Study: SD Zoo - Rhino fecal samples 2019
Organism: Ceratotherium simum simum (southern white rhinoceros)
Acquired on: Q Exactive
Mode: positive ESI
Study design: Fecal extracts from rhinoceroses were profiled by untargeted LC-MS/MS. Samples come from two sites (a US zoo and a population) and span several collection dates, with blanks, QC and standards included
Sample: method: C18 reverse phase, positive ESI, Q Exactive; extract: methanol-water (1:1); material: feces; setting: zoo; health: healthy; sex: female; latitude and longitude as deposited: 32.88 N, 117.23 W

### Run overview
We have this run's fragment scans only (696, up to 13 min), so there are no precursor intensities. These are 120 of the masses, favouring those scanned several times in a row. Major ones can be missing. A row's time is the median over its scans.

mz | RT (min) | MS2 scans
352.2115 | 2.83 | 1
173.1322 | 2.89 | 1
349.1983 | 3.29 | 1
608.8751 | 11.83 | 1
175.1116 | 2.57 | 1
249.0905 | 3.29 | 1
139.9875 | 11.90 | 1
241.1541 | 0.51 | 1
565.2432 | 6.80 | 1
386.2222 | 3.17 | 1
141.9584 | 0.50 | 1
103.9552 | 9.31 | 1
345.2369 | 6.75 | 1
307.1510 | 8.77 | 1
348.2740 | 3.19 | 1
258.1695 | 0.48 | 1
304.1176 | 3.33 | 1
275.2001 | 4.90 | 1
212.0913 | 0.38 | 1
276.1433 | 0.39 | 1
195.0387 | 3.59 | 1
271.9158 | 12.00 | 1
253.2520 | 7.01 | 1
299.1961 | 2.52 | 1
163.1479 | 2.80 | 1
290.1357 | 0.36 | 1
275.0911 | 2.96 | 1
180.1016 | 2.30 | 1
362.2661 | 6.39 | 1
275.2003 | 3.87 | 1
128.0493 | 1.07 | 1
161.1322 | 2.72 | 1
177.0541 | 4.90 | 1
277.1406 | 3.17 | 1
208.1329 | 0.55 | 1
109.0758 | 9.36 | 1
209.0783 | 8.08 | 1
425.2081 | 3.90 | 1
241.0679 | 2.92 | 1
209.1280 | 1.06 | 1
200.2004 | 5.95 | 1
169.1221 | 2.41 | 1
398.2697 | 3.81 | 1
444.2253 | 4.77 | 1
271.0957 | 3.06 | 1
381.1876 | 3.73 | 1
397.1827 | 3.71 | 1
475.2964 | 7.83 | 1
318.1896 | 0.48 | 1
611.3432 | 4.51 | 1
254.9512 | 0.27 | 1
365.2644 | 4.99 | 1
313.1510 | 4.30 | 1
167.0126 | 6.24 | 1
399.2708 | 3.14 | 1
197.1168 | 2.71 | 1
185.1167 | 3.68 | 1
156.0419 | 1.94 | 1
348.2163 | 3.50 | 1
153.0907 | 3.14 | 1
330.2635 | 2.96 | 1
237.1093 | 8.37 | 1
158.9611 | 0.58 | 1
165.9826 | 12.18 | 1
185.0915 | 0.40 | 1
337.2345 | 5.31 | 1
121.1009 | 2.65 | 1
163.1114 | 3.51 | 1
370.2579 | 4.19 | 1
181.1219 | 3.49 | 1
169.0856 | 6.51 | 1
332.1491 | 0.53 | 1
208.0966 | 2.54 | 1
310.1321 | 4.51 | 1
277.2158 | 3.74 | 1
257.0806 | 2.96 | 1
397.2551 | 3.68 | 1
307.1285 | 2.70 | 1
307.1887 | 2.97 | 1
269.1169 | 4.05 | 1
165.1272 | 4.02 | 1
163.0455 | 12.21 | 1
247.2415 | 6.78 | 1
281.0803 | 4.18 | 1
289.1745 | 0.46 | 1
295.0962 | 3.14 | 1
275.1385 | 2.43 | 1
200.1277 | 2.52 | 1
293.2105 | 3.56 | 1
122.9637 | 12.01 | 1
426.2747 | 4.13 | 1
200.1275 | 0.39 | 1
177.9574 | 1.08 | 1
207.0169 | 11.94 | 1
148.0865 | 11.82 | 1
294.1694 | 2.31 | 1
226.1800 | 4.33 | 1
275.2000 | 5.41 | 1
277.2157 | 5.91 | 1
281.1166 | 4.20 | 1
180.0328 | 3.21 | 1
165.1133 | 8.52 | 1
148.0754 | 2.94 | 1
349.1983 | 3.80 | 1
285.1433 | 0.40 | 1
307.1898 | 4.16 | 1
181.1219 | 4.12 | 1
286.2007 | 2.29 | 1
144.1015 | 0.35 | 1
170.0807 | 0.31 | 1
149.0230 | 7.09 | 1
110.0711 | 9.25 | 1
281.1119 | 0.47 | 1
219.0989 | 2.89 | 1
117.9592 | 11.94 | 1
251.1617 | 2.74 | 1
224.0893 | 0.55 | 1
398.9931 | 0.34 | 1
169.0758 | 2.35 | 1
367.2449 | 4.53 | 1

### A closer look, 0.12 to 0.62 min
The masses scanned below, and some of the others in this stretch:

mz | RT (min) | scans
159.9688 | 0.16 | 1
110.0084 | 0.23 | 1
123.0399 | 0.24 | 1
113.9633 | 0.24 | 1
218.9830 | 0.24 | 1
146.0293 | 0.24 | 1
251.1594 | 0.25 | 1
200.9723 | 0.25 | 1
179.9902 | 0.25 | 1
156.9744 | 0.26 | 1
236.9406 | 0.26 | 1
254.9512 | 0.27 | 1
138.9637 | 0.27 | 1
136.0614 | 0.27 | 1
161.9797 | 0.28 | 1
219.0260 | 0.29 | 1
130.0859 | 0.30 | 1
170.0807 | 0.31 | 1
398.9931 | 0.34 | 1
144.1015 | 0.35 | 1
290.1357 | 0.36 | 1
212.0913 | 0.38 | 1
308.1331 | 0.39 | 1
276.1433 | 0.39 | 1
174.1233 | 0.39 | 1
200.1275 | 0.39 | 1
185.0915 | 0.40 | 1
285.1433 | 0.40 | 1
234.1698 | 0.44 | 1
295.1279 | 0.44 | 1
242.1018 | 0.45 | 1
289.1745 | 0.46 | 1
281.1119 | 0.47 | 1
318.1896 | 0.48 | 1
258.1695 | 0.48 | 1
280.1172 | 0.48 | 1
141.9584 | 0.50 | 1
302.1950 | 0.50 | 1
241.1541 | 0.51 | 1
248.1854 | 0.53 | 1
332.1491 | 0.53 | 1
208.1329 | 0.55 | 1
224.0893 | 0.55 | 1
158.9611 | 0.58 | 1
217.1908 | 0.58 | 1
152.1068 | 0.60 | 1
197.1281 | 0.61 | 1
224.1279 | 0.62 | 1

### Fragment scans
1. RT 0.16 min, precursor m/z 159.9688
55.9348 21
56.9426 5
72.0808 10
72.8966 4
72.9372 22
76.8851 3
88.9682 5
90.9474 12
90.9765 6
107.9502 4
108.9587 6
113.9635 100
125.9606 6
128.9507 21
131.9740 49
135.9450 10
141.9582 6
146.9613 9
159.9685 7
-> Likely inorganic or metal-containing ion. (p = 0.80)

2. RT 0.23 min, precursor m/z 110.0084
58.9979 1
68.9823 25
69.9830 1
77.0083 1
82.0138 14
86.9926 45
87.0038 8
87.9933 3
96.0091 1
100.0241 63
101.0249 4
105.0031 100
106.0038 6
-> Probably not a sample metabolite as such: magnesium adduct ion, MgC3H4NO2+. (p = 0.96)

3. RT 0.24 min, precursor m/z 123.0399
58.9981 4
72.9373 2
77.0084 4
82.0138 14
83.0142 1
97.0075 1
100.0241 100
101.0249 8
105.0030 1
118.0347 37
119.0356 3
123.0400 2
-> Probably not a sample metabolite as such: magnesium adduct ion, MgC4H7N2O+. (p = 0.89)

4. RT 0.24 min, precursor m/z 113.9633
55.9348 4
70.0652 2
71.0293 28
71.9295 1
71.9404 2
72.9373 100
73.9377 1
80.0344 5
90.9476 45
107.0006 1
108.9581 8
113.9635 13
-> Probably not a sample metabolite as such: iron adduct ion, FeC2H4NO+. (p = 0.97)

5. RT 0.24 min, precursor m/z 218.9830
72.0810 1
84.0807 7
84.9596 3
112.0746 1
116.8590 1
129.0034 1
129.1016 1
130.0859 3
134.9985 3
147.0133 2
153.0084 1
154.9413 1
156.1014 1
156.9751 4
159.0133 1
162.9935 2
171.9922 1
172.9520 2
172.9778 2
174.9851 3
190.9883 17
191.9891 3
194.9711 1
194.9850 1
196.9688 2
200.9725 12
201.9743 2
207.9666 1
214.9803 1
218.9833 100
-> Neutral losses: H2O to 200.9725, CO to 190.9883, CH2O2 to 172.9778. Ion formula probably C7H4N2NaO3S+. This spectrum alone may not be enough to confirm it. (p = 0.69)

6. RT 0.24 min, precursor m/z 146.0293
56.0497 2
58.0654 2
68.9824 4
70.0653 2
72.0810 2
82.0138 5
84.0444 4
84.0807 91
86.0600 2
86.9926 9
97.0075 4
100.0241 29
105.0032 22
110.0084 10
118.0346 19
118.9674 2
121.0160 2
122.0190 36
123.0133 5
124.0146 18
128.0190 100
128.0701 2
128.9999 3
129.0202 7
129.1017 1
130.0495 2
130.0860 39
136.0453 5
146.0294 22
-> Probably not a sample metabolite as such: magnesium adduct ion, MgC3H8NO4+. (p = 0.67)

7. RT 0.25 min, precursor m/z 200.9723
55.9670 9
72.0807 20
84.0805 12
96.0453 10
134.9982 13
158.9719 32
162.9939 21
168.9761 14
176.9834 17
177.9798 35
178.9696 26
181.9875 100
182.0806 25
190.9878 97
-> Probably not a sample metabolite as such: calcium adduct ion, CaC8H3NO3+. A better scan would help confirm this. (p = 0.91)

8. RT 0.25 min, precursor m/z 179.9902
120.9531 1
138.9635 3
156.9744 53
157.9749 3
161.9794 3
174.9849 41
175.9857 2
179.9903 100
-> Likely inorganic or metal-containing ion. (p = 0.80)

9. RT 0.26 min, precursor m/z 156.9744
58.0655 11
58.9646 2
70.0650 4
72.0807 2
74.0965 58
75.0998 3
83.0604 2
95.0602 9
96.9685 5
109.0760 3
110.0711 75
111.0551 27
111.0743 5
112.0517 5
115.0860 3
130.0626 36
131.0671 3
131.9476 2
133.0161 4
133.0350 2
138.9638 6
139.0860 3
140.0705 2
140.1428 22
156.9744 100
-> Formula: undetermined. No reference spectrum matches.

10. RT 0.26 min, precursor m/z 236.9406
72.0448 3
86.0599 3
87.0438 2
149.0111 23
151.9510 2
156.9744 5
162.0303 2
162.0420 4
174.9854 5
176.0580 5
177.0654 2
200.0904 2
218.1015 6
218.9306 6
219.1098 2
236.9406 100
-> Likely inorganic or metal-containing ion. A better scan would help confirm this. (p = 0.78)

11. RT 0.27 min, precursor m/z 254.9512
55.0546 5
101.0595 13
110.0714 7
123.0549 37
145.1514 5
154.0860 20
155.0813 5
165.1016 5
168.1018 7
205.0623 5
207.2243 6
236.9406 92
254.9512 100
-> Likely inorganic or metal-containing ion. A better scan would help confirm this. (p = 0.78)

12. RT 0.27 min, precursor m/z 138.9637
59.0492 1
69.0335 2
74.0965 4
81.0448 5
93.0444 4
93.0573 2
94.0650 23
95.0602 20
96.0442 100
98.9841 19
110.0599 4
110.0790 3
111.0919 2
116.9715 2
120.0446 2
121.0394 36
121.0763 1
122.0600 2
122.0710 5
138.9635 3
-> Formula: undetermined. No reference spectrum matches.

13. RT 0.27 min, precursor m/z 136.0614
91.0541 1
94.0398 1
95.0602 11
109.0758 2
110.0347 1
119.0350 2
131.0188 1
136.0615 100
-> Neutral losses: NH3 to 119.0350. Assigned product ions: 119.0350 C5H3N4+, 94.0398 C4H4N3+. Ion formula C5H6N5+; adduct and structure open.

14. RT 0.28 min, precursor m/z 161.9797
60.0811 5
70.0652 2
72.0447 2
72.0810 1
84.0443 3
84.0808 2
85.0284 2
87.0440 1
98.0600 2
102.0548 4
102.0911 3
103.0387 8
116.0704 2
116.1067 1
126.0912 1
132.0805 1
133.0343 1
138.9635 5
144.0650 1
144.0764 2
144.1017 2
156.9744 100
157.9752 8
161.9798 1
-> Formula: undetermined. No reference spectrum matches.

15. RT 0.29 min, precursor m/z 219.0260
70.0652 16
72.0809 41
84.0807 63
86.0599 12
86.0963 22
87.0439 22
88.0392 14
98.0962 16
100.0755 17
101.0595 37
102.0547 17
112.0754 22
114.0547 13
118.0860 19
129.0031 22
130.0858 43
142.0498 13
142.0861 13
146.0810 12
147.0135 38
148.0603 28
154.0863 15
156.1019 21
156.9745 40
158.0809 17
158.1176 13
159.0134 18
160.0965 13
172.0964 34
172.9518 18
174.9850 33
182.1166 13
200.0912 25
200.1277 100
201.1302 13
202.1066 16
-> Low-mass fragments fit 142.0498 C6H8NO3+, 114.0547 C5H8NO2+, 102.0547 C4H8NO2+, 88.0392 C3H6NO2+, 70.0652 C4H8N+. Formula: undetermined. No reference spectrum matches.

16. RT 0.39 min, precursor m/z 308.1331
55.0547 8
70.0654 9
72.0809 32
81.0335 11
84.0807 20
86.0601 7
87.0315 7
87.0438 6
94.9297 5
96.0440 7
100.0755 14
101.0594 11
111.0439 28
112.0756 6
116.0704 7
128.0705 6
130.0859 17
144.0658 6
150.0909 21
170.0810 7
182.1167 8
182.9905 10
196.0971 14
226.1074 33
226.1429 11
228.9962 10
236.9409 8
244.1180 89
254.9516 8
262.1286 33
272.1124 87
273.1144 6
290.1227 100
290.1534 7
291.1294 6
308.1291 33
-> Fragment formulas: 290.1227 C12H20NO7+, 272.1124 C12H18NO6+, 244.1180 C11H18NO5+. Likely formula C12H21NO8 ([M+H]+, ion C12H22NO8+). (p = 0.94) Likely class: Carboxylic acids and derivatives.

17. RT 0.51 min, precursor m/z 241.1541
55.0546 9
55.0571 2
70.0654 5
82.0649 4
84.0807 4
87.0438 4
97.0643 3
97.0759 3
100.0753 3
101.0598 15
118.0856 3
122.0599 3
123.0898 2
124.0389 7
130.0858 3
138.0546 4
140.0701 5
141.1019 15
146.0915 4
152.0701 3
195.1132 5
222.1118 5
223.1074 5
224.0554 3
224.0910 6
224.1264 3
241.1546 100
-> Assigned ions: 141.1019 C7H13N2O+, 101.0598 C5H9O2+. Likely formula C12H20N2O3 ([M+H]+, ion C12H21N2O3+). (p = 0.80)

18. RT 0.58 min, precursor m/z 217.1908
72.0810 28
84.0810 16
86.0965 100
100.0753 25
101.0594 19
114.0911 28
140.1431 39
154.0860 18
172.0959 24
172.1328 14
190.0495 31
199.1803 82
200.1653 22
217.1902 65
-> Peaks explained: 199.1803 C11H23N2O+, 140.1431 C9H18N+, 114.0911 C6H12NO+, 100.0753 C5H10NO+, 86.0965 C5H12N+, 72.0810 C4H10N+. Likely formula C11H24N2O2 ([M+H]+, ion C11H25N2O2+). (p = 0.94)

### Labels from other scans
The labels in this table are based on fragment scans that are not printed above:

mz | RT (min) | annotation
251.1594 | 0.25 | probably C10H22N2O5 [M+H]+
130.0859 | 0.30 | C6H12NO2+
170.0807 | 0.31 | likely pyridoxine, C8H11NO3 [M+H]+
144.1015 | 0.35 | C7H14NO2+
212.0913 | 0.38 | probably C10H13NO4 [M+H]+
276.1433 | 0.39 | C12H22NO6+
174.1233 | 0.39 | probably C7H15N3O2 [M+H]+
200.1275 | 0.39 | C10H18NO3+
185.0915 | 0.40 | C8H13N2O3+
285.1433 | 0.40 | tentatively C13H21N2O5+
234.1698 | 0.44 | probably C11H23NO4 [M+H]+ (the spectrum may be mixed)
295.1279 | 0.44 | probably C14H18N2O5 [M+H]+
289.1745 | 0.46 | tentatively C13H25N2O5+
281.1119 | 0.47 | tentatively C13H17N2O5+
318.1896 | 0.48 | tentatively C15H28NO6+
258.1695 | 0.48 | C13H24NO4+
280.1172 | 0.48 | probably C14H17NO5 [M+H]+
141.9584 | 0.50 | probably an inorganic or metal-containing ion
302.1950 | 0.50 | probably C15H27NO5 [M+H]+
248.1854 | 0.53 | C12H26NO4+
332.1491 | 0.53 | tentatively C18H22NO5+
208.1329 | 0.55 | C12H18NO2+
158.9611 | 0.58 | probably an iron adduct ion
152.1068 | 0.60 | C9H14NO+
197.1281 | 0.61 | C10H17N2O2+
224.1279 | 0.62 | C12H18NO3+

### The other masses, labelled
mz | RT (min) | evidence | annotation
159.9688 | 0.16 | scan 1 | probably an inorganic or metal-containing ion
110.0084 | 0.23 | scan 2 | probably a magnesium adduct ion
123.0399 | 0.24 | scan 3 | probably a magnesium adduct ion
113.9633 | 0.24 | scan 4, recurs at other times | probably an iron adduct ion (perhaps background, or a peak's tail)
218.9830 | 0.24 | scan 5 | tentatively C7H4N2NaO3S+
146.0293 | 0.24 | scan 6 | probably a magnesium adduct ion
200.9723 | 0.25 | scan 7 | probably a calcium adduct ion
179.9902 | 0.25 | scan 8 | probably an inorganic or metal-containing ion
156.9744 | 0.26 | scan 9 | unknown
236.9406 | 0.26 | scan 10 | probably an inorganic or metal-containing ion
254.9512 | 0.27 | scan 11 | probably an inorganic or metal-containing ion
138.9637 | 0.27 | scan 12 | unknown
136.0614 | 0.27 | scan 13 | probably C5H6N5+
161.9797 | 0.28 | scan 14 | unknown
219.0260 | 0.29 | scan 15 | unknown
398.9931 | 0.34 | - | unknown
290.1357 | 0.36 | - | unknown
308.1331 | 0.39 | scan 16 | probably C12H21NO8 [M+H]+
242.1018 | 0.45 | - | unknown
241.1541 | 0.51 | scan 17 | probably C12H20N2O3 [M+H]+
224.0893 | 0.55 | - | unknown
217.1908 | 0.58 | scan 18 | probably C11H24N2O2 [M+H]+